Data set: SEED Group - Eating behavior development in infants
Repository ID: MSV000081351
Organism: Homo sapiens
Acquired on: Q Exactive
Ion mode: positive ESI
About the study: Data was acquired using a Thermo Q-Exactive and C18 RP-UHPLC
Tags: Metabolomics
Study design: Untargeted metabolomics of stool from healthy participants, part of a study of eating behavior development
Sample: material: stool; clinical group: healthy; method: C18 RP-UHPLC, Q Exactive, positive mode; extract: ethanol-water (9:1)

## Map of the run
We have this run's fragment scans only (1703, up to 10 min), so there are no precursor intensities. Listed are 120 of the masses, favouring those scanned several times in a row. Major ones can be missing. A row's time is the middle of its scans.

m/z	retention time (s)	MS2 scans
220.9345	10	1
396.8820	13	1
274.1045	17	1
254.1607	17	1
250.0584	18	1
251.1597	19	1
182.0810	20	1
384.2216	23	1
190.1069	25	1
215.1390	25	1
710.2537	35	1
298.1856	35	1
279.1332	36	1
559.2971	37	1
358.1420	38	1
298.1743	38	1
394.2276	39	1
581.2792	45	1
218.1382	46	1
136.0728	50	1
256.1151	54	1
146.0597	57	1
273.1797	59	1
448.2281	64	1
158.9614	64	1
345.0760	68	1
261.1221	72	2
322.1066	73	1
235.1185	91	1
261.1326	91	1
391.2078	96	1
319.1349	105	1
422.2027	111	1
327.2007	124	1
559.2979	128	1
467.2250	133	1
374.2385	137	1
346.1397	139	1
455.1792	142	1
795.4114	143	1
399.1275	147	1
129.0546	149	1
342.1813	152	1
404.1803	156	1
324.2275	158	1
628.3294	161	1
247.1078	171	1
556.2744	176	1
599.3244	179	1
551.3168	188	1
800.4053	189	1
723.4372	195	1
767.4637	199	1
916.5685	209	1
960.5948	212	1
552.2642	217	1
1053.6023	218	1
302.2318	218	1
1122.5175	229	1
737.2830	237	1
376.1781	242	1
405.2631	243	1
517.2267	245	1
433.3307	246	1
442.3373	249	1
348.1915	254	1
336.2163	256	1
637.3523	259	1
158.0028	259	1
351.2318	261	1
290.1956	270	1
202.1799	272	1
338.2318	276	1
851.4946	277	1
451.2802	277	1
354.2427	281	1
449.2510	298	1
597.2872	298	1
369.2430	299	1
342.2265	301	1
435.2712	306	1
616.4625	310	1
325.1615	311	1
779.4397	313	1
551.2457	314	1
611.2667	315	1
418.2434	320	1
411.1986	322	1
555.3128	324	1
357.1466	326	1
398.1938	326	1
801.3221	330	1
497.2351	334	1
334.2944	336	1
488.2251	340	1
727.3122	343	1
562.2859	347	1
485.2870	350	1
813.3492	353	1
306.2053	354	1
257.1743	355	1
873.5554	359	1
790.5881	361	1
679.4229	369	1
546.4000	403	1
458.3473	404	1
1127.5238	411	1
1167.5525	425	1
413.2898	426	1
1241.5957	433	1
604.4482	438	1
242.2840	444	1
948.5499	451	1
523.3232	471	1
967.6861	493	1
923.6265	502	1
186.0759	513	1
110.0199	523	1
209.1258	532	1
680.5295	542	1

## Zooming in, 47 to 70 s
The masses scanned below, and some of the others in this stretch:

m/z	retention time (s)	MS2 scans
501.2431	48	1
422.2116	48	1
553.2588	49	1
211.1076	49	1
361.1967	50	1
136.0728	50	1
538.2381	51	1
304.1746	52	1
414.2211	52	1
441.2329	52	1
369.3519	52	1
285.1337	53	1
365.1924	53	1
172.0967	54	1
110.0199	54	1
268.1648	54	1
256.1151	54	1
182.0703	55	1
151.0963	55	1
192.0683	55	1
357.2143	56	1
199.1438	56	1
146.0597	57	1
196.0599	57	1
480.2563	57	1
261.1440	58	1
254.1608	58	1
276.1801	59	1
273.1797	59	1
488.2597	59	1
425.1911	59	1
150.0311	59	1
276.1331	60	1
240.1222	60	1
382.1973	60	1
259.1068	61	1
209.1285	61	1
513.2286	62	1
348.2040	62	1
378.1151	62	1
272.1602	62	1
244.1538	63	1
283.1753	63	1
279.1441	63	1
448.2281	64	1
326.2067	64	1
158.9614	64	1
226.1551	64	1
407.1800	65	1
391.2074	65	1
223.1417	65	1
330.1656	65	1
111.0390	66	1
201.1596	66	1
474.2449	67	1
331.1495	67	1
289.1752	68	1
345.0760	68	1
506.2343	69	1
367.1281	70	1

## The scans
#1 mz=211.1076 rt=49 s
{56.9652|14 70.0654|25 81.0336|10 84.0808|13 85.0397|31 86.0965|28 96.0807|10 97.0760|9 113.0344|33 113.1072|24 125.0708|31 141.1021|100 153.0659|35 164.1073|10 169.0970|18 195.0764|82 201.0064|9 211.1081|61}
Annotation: Ion formula probably C10H15N2O3+. (p = 0.88).
Peak assignments: 211.1081: precursor; 195.0764: C9H11N2O3+ (CH4 lost); 169.0970: C8H13N2O2+ (C2H2O lost); 153.0659: C7H9N2O2+ (C3H6O lost); 141.1021: C7H13N2O+ (C3H2O2 lost); 125.0708: C6H9N2O+ (C4H6O2 lost); 113.1072: C6H13N2+ (C4H2O3 lost); 113.0344: C4H5N2O2+ (C6H10O lost); 97.0760: C5H9N2+; 96.0807: C6H10N+; 86.0965: C5H12N+; 85.0397: C3H5N2O+; 84.0808: C5H10N+; 81.0336: C5H5O+; 70.0654: C4H8N+

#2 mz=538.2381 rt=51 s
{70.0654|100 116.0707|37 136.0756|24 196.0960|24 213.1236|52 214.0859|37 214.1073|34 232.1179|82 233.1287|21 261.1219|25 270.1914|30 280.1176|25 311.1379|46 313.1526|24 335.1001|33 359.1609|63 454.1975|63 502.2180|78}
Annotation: C25H36N3O10+; most likely C25H35N3O10 as [M+H]+. No structure assigned. (p = 0.97).
Ranked candidates for C25H35N3O10 [M+H]+: O=C(CN1CCCC1C(=O)NC(Cc1ccc(O)cc1)C(=O)N1CCCC1C(=O)O)C(O)C(O)C(O)CO (in silico): 8%; O=C(CNC(Cc1ccc(O)cc1)C(=O)N1CCCC1C(=O)N1CCCC1C(=O)O)C(O)C(O)C(O)CO (in silico): 3%; not listed: 89%
Peak assignments: 502.2180: C25H32N3O8+ (2 H2O lost); 454.1975: C24H28N3O6+; 359.1609: C19H23N2O5+; 335.1001: C16H17NO7+•; 313.1526: C15H23NO6+•; 311.1379: C18H19N2O3+; 280.1176: C14H18NO5+; 233.1287: C13H17N2O2+; 232.1179: C10H18NO5+; 214.1073: C10H16NO4+; 214.0859: C13H12NO2+; 213.1236: C10H17N2O3+; 196.0960: C10H14NO3+; 136.0756: C8H10NO+; 116.0707: C5H10NO2+; 70.0654: C4H8N+

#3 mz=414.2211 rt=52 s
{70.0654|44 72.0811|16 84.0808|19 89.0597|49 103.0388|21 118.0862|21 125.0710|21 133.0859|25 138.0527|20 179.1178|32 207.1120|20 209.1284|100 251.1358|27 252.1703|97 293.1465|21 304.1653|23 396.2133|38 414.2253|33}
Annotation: Small ions: 125.0710 C6H9N2O+, 118.0862 C5H12NO2+, 103.0388 C4H7O3+, 89.0597 C4H9O2+, 84.0808 C5H10N+, 72.0811 C4H10N+, 70.0654 C4H8N+. No confident formula. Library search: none.

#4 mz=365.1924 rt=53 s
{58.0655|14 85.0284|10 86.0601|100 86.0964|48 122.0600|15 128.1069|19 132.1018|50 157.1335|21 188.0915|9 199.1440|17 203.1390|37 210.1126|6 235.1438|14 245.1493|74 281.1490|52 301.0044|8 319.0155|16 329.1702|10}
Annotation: C15H29N2O8+; most likely C15H28N2O8 as [M+H]+. No structure assigned. (p = 0.94). Class: Carboxylic acids and derivatives.
Peak assignments: 329.1702: C15H25N2O6+ (2 H2O lost); 281.1490: C14H21N2O4+; 245.1493: C11H21N2O4+; 235.1438: C13H19N2O2+; 203.1390: C9H19N2O3+; 199.1440: C10H19N2O2+; 188.0915: C8H14NO4+; 157.1335: C8H17N2O+; 132.1018: C6H14NO2+; 128.1069: C7H14NO+; 122.0600: C7H8NO+; 86.0964: C5H12N+; 86.0601: C4H8NO+; 85.0284: C4H5O2+; 58.0655: C3H8N+

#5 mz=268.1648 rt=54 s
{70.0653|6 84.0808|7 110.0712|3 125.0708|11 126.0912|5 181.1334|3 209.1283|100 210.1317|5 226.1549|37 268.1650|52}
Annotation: C13H22N3O3+; most likely C13H21N3O3 as [M+H]+. No structure assigned. (p = 0.94). Class: Carboxylic acids and derivatives.
Ranked candidates for C13H21N3O3 [M+H]+: CC(=O)NCCCCC1NC(=O)C2CCCN2C1=O (in silico): 21%; not listed: 79%
Peak assignments: 268.1650: precursor; 226.1549: C11H20N3O2+ (C2H2O lost); 209.1283: C11H17N2O2+ (C2H5NO lost); 126.0912: C7H12NO+; 125.0708: C6H9N2O+; 84.0808: C5H10N+; 70.0653: C4H8N+

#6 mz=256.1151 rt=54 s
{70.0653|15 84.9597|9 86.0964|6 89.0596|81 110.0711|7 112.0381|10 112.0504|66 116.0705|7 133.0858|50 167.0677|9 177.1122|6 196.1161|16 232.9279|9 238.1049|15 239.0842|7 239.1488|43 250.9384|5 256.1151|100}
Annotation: C10H19NNaO5+; most likely C10H19NO5 as [M+Na]+. No structure assigned. (p = 0.90).
Ranked candidates for C10H19NO5 [M+Na]+: Hopantenic acid, CC(C)(CO)C(O)C(=O)NCCCC(=O)O: 27%; CC(CNC(=O)C(O)C(C)(C)CO)C(=O)O: 8%; not listed: 65%
Peak assignments: 256.1151: precursor; 238.1049: C10H17NNaO4+ (H2O lost); 177.1122: C8H17O4+ (C2H2NNaO lost); 167.0677: C7H12NaO3+ (C3H7NO2 lost); 116.0705: C5H10NO2+; 89.0596: C4H9O2+; 86.0964: C5H12N+; 70.0653: C4H8N+

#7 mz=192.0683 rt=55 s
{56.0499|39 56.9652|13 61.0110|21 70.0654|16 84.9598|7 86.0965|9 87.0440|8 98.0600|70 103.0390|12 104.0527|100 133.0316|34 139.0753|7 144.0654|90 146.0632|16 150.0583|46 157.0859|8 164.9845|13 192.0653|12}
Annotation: Tentative: N-acetyl-dl-methionine (C7H13NO3S, [M+H]+), CSCCC(NC(C)=O)C(=O)O, or a close isomer. Ambiguous: CCCC(=O)NC(CS)C(=O)O fits too. Belongs to Organic acids and derivatives / Carboxylic acids and derivatives.
Peak assignments: 150.0583: C5H12NO2S+ (C2H2O lost); 146.0632: C6H12NOS+ (CH2O2 lost); 144.0654: C6H10NO3+ (CH4S lost); 133.0316: C5H9O2S+ (C2H5NO lost); 104.0527: C4H10NS+ (C3H4O3 lost); 98.0600: C5H8NO+ (C2H6O2S lost); 61.0110: C2H5S+; 56.0499: C3H6N+

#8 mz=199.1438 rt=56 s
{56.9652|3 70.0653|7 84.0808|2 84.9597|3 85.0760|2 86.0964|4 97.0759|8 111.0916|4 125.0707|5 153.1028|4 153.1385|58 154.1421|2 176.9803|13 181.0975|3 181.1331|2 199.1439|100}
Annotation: Composition C10H19N2O2+; not identified further. (p = 0.99). Class: Carboxylic acids and derivatives.
Peak assignments: 199.1439: precursor; 153.1385: C9H17N2+ (CH2O2 lost); 153.1028: C8H13N2O+ (C2H6O lost); 125.0707: C6H9N2O+ (C4H10O lost); 111.0916: C6H11N2+ (C4H8O2 lost); 97.0759: C5H9N2+; 86.0964: C5H12N+; 84.0808: C5H10N+; 70.0653: C4H8N+

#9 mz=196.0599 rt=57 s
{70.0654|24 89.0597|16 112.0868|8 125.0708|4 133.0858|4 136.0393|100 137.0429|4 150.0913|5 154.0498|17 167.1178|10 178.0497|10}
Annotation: C9H10NO4+; most likely C9H9NO4 as [M+H]+. No structure assigned. (p = 0.96). Class: Benzene and substituted derivatives.
Ranked candidates for C9H9NO4 [M+H]+: 3-Acetamido-4-hydroxybenzoic acid, CC(=O)Nc1cc(C(=O)O)ccc1O: 13%; not listed: 87%
Peak assignments: 178.0497: C9H8NO3+ (H2O lost); 154.0498: C7H8NO3+ (C2H2O lost); 136.0393: C7H6NO2+ (C2H4O2 lost)

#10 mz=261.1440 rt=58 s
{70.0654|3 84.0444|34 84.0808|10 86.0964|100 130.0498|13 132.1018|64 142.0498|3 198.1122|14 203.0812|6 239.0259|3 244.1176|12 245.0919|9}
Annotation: [M+H]+, C11H20N2O5, CC(C)CC(N=C(O)CCC(N)C(=O)O)C(=O)O, gamma-Glutamylleucine [level 2] A positional isomer or stereoisomer could give the same spectrum. Belongs to Organic acids and derivatives > Carboxylic acids and derivatives.
Peak assignments: 244.1176: C11H18NO5+ (NH3 lost); 198.1122: C10H16NO3+ (CH5NO2 lost); 142.0498: C6H8NO3+; 132.1018: C6H14NO2+; 130.0498: C5H8NO3+; 86.0964: C5H12N+; 84.0444: C4H6NO+

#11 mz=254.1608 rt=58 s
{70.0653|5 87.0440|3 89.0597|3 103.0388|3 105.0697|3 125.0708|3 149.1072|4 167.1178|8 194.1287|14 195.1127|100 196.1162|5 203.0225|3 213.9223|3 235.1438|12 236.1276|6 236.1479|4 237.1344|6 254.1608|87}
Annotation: Tentatively Verpacamide A, NC(N)=NCCCC1NC(=O)C2CCCN2C1=O or a related isomer (C11H19N5O2, [M+H]+). (p = 0.56). Class: Carboxylic acids and derivatives.
Peak assignments: 254.1608: precursor; 237.1344: C11H17N4O2+ (NH3 lost); 195.1127: C10H15N2O2+ (CH5N3 lost); 194.1287: C10H16N3O+ (CH4N2O lost); 167.1178: C9H15N2O+ (C2H5N3O lost); 149.1072: C9H13N2+; 70.0653: C4H8N+

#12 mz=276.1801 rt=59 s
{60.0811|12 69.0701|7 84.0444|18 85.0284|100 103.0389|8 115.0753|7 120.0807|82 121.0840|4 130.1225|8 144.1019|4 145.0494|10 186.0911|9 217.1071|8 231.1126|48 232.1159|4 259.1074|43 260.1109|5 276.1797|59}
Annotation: Tentatively the lipid CAR 6:0;O (C13H25NO5, [M+H]+). (p = 0.64).
Peak assignments: 276.1797: precursor; 217.1071: C10H17O5+ (C3H9N lost); 145.0494: C6H9O4+; 130.1225: C7H16NO+; 120.0807: C8H10N+; 115.0753: C6H11O2+; 103.0389: C4H7O3+; 85.0284: C4H5O2+; 84.0444: C4H6NO+; 69.0701: C5H9+; 60.0811: C3H10N+

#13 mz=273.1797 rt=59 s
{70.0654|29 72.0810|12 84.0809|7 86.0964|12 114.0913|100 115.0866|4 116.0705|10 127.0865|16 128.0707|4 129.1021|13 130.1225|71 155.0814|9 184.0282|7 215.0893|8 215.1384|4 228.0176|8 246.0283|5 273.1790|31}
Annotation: Ion formula probably C13H25N2O4+. (p = 0.59).
Peak assignments: 273.1790: precursor; 215.1384: C10H19N2O3+ (C3H6O lost); 155.0814: C7H11N2O2+; 130.1225: C7H16NO+; 129.1021: C6H13N2O+; 128.0707: C6H10NO2+; 127.0865: C6H11N2O+; 116.0705: C5H10NO2+; 115.0866: C5H11N2O+; 114.0913: C6H12NO+; 86.0964: C5H12N+; 84.0809: C5H10N+; 72.0810: C4H10N+; 70.0654: C4H8N+

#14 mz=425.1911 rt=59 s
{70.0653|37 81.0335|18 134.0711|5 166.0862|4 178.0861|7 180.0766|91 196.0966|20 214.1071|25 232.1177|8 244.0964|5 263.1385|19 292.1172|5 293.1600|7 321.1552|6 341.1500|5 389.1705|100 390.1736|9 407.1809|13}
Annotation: C20H29N2O8+; most likely C20H28N2O8 as [M+H]+. No structure assigned. (p = 0.95). Class: Carboxylic acids and derivatives.
Ranked candidates for C20H28N2O8 [M+H]+: O=C(O)C(Cc1ccccc1)NC(=O)C1CCCN1CC(=O)C(O)C(O)C(O)CO (in silico): 10%; O=C(O)C(Cc1ccccc1)NC(=O)C1CCCN1CC1(O)OC(CO)C(O)C1O (in silico): 9%; not listed: 81%
Peak assignments: 407.1809: C20H27N2O7+ (H2O lost); 389.1705: C20H25N2O6+ (2 H2O lost); 341.1500: C19H21N2O4+; 321.1552: C14H25O8+; 293.1600: C13H25O7+; 292.1172: C15H18NO5+; 263.1385: C14H19N2O3+; 244.0964: C14H14NO3+; 232.1177: C10H18NO5+; 214.1071: C10H16NO4+; 196.0966: C10H14NO3+; 178.0861: C10H12NO2+; 166.0862: C9H12NO2+; 81.0335: C5H5O+; 70.0653: C4H8N+

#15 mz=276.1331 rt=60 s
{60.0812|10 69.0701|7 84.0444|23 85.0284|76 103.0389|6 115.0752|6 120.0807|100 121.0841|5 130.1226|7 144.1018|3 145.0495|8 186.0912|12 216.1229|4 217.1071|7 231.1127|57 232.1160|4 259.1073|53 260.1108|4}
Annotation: Composition C14H18N3O3+; not identified further. (p = 1.00). Class: Carboxylic acids and derivatives.
Peak assignments: 259.1073: C14H15N2O3+ (NH3 lost); 231.1127: C13H15N2O2+ (CH3NO lost); 186.0912: C12H12NO+ (C2H6N2O2 lost); 120.0807: C8H10N+; 115.0752: C6H11O2+; 103.0389: C4H7O3+; 85.0284: C4H5O2+; 84.0444: C4H6NO+; 69.0701: C5H9+; 60.0812: C3H10N+

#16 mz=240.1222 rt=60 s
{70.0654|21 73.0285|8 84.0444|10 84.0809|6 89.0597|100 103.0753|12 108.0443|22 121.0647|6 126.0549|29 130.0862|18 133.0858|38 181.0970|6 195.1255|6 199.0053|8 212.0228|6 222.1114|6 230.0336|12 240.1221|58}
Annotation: C12H18NO4+; most likely C12H17NO4 as [M+H]+. No structure assigned. (p = 0.78).
Peak assignments: 240.1221: precursor; 222.1114: C12H16NO3+ (H2O lost); 130.0862: C6H12NO2+; 126.0549: C6H8NO2+; 121.0647: C8H9O+; 108.0443: C6H6NO+; 103.0753: C5H11O2+; 89.0597: C4H9O2+; 84.0809: C5H10N+; 84.0444: C4H6NO+; 73.0285: C3H5O2+; 70.0654: C4H8N+

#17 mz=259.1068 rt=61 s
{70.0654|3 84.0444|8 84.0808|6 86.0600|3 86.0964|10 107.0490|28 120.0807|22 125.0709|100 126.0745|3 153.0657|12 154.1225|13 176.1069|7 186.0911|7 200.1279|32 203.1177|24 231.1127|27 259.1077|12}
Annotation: Tentatively O=C1NC(Cc2ccc(O)cc2)C(=O)N2CCC=C12 (C14H14N2O3, [M+H]+). (p = 0.59). Class: Carboxylic acids and derivatives.
Ranked candidates for C14H14N2O3 [M+H]+: O=C1NC(Cc2ccc(O)cc2)C(=O)N2CCC=C12: 59%; not listed: 41%
Peak assignments: 259.1077: precursor; 231.1127: C13H15N2O2+ (CO lost); 203.1177: C12H15N2O+ (C2O2 lost); 186.0911: C12H12NO+ (C2H3NO2 lost); 176.1069: C11H14NO+ (C3HNO2 lost); 153.0657: C7H9N2O2+; 125.0709: C6H9N2O+; 120.0807: C8H10N+; 107.0490: C7H7O+; 84.0808: C5H10N+; 84.0444: C4H6NO+

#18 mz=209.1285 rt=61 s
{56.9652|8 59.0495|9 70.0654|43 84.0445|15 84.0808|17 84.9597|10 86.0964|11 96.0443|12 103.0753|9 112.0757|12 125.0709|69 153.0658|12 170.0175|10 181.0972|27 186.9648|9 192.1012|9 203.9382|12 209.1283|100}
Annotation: Composition C11H17N2O2+; not identified further. (p = 0.94).
Peak assignments: 209.1283: precursor; 192.1012: C11H14NO2+ (NH3 lost); 181.0972: C9H13N2O2+ (C2H4 lost); 153.0658: C7H9N2O2+ (C4H8 lost); 125.0709: C6H9N2O+ (C5H8O lost); 112.0757: C6H10NO+ (C5H7NO lost); 103.0753: C5H11O2+; 96.0443: C5H6NO+; 86.0964: C5H12N+; 84.0808: C5H10N+; 84.0445: C4H6NO+; 70.0654: C4H8N+; 59.0495: C3H7O+

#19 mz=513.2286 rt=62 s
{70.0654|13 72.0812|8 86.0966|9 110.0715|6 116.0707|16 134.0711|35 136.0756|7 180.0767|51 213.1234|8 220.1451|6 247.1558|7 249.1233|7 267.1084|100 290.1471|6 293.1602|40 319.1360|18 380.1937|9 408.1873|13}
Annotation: Small ions: 136.0756 C8H10NO+, 134.0711 C7H8N3+, 116.0707 C5H10NO2+, 110.0715 C5H8N3+, 86.0966 C5H12N+, 72.0812 C4H10N+, 70.0654 C4H8N+. No confident formula. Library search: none.

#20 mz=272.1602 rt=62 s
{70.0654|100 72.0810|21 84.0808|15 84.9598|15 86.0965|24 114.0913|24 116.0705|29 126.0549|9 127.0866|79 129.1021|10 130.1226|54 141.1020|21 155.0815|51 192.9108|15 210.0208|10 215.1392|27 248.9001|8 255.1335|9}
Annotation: C12H22N3O4+; most likely C12H21N3O4 as [M+H]+. No structure assigned. (p = 0.99).
Peak assignments: 255.1335: C12H19N2O4+ (NH3 lost); 215.1392: C10H19N2O3+ (C2H3NO lost); 155.0815: C7H11N2O2+; 141.1020: C7H13N2O+; 130.1226: C7H16NO+; 129.1021: C6H13N2O+; 127.0866: C6H11N2O+; 126.0549: C6H8NO2+; 116.0705: C5H10NO2+; 114.0913: C6H12NO+; 86.0965: C5H12N+; 84.0808: C5H10N+; 72.0810: C4H10N+; 70.0654: C4H8N+

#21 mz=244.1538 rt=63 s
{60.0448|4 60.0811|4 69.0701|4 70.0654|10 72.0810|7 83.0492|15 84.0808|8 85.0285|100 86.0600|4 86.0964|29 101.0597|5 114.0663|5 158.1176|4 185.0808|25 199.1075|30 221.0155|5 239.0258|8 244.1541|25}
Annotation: acylcarnitine; CAR 5:1; C12H21NO4; [M+H]+. The chain is known only by its carbons and double bonds.
Peak assignments: 244.1541: precursor; 185.0808: C9H13O4+ (C3H9N lost); 158.1176: C8H16NO2+ (C4H6O2 lost); 101.0597: C5H9O2+; 86.0964: C5H12N+; 85.0285: C4H5O2+; 84.0808: C5H10N+; 83.0492: C5H7O+; 72.0810: C4H10N+; 70.0654: C4H8N+; 60.0811: C3H10N+

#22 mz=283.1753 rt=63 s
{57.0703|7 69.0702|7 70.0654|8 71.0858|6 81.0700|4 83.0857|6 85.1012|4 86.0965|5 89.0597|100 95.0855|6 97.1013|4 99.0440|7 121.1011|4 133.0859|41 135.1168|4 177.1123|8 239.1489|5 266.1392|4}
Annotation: [M+H]+ of C12H26O7. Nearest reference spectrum Hexaethylene glycol, OCCOCCOCCOCCOCCOCCO; the fit is partial, so an isomer is as likely. Belongs to Organooxygen compounds.
Peak assignments: 239.1489: C10H23O6+ (C2H4O lost); 177.1123: C8H17O4+; 89.0597: C4H9O2+

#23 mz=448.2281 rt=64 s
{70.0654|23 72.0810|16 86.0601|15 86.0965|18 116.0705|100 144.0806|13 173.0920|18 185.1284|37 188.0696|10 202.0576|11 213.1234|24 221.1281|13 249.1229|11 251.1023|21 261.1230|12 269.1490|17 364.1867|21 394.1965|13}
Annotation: C19H34N3O9+; most likely C19H33N3O9 as [M+H]+. No structure assigned. (p = 0.92). Class: Carboxylic acids and derivatives.
Peak assignments: 394.1965: C19H28N3O6+ (3 H2O lost); 364.1867: C18H26N3O5+; 269.1490: C13H21N2O4+; 221.1281: C12H17N2O2+; 213.1234: C10H17N2O3+; 202.0576: C7H10N2O5+•; 188.0696: C11H10NO2+; 185.1284: C9H17N2O2+; 173.0920: C7H13N2O3+; 144.0806: C10H10N+; 116.0705: C5H10NO2+; 86.0965: C5H12N+; 86.0601: C4H8NO+; 72.0810: C4H10N+; 70.0654: C4H8N+

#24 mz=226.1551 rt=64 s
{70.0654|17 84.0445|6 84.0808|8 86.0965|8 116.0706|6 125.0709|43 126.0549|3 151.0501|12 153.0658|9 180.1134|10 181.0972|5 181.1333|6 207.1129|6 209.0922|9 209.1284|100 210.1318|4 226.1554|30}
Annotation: C11H20N3O2+; most likely C11H16N2O2 as [M+NH4]+. No structure assigned. (p = 0.87).
Peak assignments: 226.1554: precursor; 209.1284: C11H17N2O2+ (NH3 lost); 181.1333: C10H17N2O+ (CH3NO lost); 181.0972: C9H13N2O2+ (C2H7N lost); 180.1134: C9H14N3O+ (C2H6O lost); 153.0658: C7H9N2O2+ (C4H11N lost); 125.0709: C6H9N2O+; 116.0706: C5H10NO2+; 86.0965: C5H12N+; 84.0808: C5H10N+; 84.0445: C4H6NO+; 70.0654: C4H8N+

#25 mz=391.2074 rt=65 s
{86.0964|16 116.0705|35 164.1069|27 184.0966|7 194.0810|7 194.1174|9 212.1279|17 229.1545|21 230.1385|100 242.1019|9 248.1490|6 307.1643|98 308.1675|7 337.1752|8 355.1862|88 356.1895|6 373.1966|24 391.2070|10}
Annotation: C17H31N2O8+; most likely C17H30N2O8 as [M+H]+. No structure assigned. (p = 0.99). Class: Carboxylic acids and derivatives.
Ranked candidates for C17H30N2O8 [M+H]+: CC(C)CC(NCC(=O)C(O)C(O)C(O)CO)C(=O)N1CCCC1C(=O)O (in silico): 15%; not listed: 85%
Peak assignments: 391.2070: precursor; 373.1966: C17H29N2O7+ (H2O lost); 355.1862: C17H27N2O6+ (2 H2O lost); 337.1752: C17H25N2O5+ (3 H2O lost); 307.1643: C16H23N2O4+; 248.1490: C11H22NO5+; 242.1019: C11H16NO5+; 230.1385: C11H20NO4+; 229.1545: C11H21N2O3+; 212.1279: C11H18NO3+; 194.1174: C11H16NO2+; 194.0810: C10H12NO3+; 184.0966: C9H14NO3+; 164.1069: C10H14NO+; 116.0705: C5H10NO2+; 86.0964: C5H12N+

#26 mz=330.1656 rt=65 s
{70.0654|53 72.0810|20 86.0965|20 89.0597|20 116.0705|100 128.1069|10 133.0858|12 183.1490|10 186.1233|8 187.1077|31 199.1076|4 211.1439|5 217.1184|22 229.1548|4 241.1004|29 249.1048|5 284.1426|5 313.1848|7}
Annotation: C14H24N3O6+; most likely C14H23N3O6 as [M+H]+. No structure assigned. (p = 0.96). Class: Carboxylic acids and derivatives.
Ranked candidates for C14H23N3O6 [M+H]+: Asp-Val-Pro, CC(C)C(NC(=O)C(N)CC(=O)O)C(=O)N1CCCC1C(=O)O: 10%; not listed: 90%
Peak assignments: 229.1548: C11H21N2O3+; 217.1184: C9H17N2O4+; 211.1439: C11H19N2O2+; 199.1076: C9H15N2O3+; 187.1077: C8H15N2O3+; 186.1233: C8H16N3O2+; 183.1490: C10H19N2O+; 128.1069: C7H14NO+; 116.0705: C5H10NO2+; 89.0597: C4H9O2+; 86.0965: C5H12N+; 72.0810: C4H10N+; 70.0654: C4H8N+

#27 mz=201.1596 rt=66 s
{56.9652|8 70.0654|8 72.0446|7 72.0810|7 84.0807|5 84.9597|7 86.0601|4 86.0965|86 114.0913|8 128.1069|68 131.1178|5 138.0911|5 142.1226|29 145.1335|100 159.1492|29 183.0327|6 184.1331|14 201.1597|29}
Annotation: Composition C10H21N2O2+; not identified further. (p = 1.00). Class: Carboxylic acids and derivatives.
Peak assignments: 201.1597: precursor; 184.1331: C10H18NO2+ (NH3 lost); 159.1492: C8H19N2O+ (C2H2O lost); 145.1335: C7H17N2O+ (C3H4O lost); 142.1226: C8H16NO+ (C2H5NO lost); 138.0911: C8H12NO+; 131.1178: C6H15N2O+ (C4H6O lost); 128.1069: C7H14NO+ (C3H7NO lost); 114.0913: C6H12NO+ (C4H9NO lost); 86.0965: C5H12N+; 86.0601: C4H8NO+; 84.0807: C5H10N+; 72.0810: C4H10N+; 72.0446: C3H6NO+; 70.0654: C4H8N+

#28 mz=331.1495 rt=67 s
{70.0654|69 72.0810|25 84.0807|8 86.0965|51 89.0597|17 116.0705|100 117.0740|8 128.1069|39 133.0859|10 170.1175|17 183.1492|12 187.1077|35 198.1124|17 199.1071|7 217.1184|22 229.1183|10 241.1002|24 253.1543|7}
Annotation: C14H23N2O7+; most likely C14H22N2O7 as [M+H]+. No structure assigned. (p = 0.70).
Peak assignments: 253.1543: C13H21N2O3+ (CH2O4 lost); 229.1183: C10H17N2O4+; 217.1184: C9H17N2O4+; 199.1071: C9H15N2O3+; 198.1124: C10H16NO3+; 187.1077: C8H15N2O3+; 183.1492: C10H19N2O+; 170.1175: C9H16NO2+; 128.1069: C7H14NO+; 116.0705: C5H10NO2+; 89.0597: C4H9O2+; 86.0965: C5H12N+; 84.0807: C5H10N+; 72.0810: C4H10N+; 70.0654: C4H8N+

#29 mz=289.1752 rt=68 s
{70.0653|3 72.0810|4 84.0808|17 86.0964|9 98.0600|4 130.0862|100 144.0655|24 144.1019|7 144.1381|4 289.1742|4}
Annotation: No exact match. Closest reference: ValylIsoleucine, CCC(C)C(NC(=O)C(N)C(C)C)C(=O)O ([M+H]+ 231.1703), shifted by +58.0055 (+C2H2O2). Ion C13H25N2O5+, neutral C13H24N2O5. The scaffold is a hypothesis.
Peak assignments: 289.1742: precursor; 144.1019: C7H14NO2+; 130.0862: C6H12NO2+; 86.0964: C5H12N+; 84.0808: C5H10N+; 72.0810: C4H10N+; 70.0653: C4H8N+

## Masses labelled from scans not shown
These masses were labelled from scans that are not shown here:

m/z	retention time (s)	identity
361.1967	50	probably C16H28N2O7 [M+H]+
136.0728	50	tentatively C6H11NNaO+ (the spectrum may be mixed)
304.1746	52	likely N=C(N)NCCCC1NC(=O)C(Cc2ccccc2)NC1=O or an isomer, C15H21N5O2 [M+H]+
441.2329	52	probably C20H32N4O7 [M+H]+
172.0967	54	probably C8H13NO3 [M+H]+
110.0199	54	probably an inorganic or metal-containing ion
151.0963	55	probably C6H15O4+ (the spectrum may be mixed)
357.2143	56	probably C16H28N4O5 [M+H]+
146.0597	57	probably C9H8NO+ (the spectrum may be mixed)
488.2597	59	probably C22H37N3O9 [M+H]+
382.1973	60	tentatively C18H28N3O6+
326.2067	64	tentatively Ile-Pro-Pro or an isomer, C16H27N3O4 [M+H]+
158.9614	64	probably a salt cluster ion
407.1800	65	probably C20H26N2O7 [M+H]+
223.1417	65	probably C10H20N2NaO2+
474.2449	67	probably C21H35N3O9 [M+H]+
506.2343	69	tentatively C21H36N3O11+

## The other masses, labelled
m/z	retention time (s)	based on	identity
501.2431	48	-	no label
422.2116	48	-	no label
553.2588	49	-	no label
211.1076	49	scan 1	tentatively C10H15N2O3+
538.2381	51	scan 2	probably C25H35N3O10 [M+H]+
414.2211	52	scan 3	no label
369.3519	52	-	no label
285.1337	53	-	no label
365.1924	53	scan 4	probably C15H28N2O8 [M+H]+
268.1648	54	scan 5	probably C13H21N3O3 [M+H]+
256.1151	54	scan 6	probably C10H19NO5 [M+Na]+
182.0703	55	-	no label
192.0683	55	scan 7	tentatively N-acetyl-dl-methionine or an isomer, C7H13NO3S [M+H]+
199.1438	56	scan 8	C10H19N2O2+
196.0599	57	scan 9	probably C9H9NO4 [M+H]+
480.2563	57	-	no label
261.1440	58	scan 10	putatively gamma-Glutamylleucine or an isomer, C11H20N2O5 [M+H]+
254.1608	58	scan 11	tentatively Verpacamide A or an isomer, C11H19N5O2 [M+H]+
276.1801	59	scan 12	tentatively CAR 6:0;O, C13H25NO5 [M+H]+
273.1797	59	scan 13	tentatively C13H25N2O4+
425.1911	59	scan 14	probably C20H28N2O8 [M+H]+
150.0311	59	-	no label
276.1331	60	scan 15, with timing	probably [M+NH4]+ of the molecule that gives 259.1068 (tentatively O=C1NC(Cc2ccc(O)cc2)C(=O)N2CCC=C12)
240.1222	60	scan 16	probably C12H17NO4 [M+H]+
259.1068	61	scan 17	tentatively O=C1NC(Cc2ccc(O)cc2)C(=O)N2CCC=C12, C14H14N2O3 [M+H]+
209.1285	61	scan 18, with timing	probably [M+H]+ of the molecule that gives 226.1551 (C11H16N2O2)
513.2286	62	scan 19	no label
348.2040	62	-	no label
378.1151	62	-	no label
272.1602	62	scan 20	probably C12H21N3O4 [M+H]+
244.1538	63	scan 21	CAR 5:1, C12H21NO4 [M+H]+
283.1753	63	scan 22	tentatively Hexaethylene glycol or an isomer, C12H26O7 [M+H]+, usually a lab contaminant
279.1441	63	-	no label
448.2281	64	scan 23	probably C19H33N3O9 [M+H]+
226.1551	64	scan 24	probably C11H16N2O2 [M+NH4]+
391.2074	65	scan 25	probably C17H30N2O8 [M+H]+
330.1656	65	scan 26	probably C14H23N3O6 [M+H]+
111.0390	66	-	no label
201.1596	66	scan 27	C10H21N2O2+
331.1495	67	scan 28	probably C14H22N2O7 [M+H]+
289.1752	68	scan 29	probably C13H24N2O5 [M+H]+
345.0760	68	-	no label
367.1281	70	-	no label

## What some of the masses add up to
- At 61 s, 2 masses probably come from one molecule, tentatively O=C1NC(Cc2ccc(O)cc2)C(=O)N2CCC=C12 (C14H14N2O3): 259.1068 [M+H]+ and 276.1331 [M+NH4]+.
- At 64 s, 2 masses probably come from one molecule, C11H16N2O2: 226.1551 [M+NH4]+ and 209.1285 [M+H]+.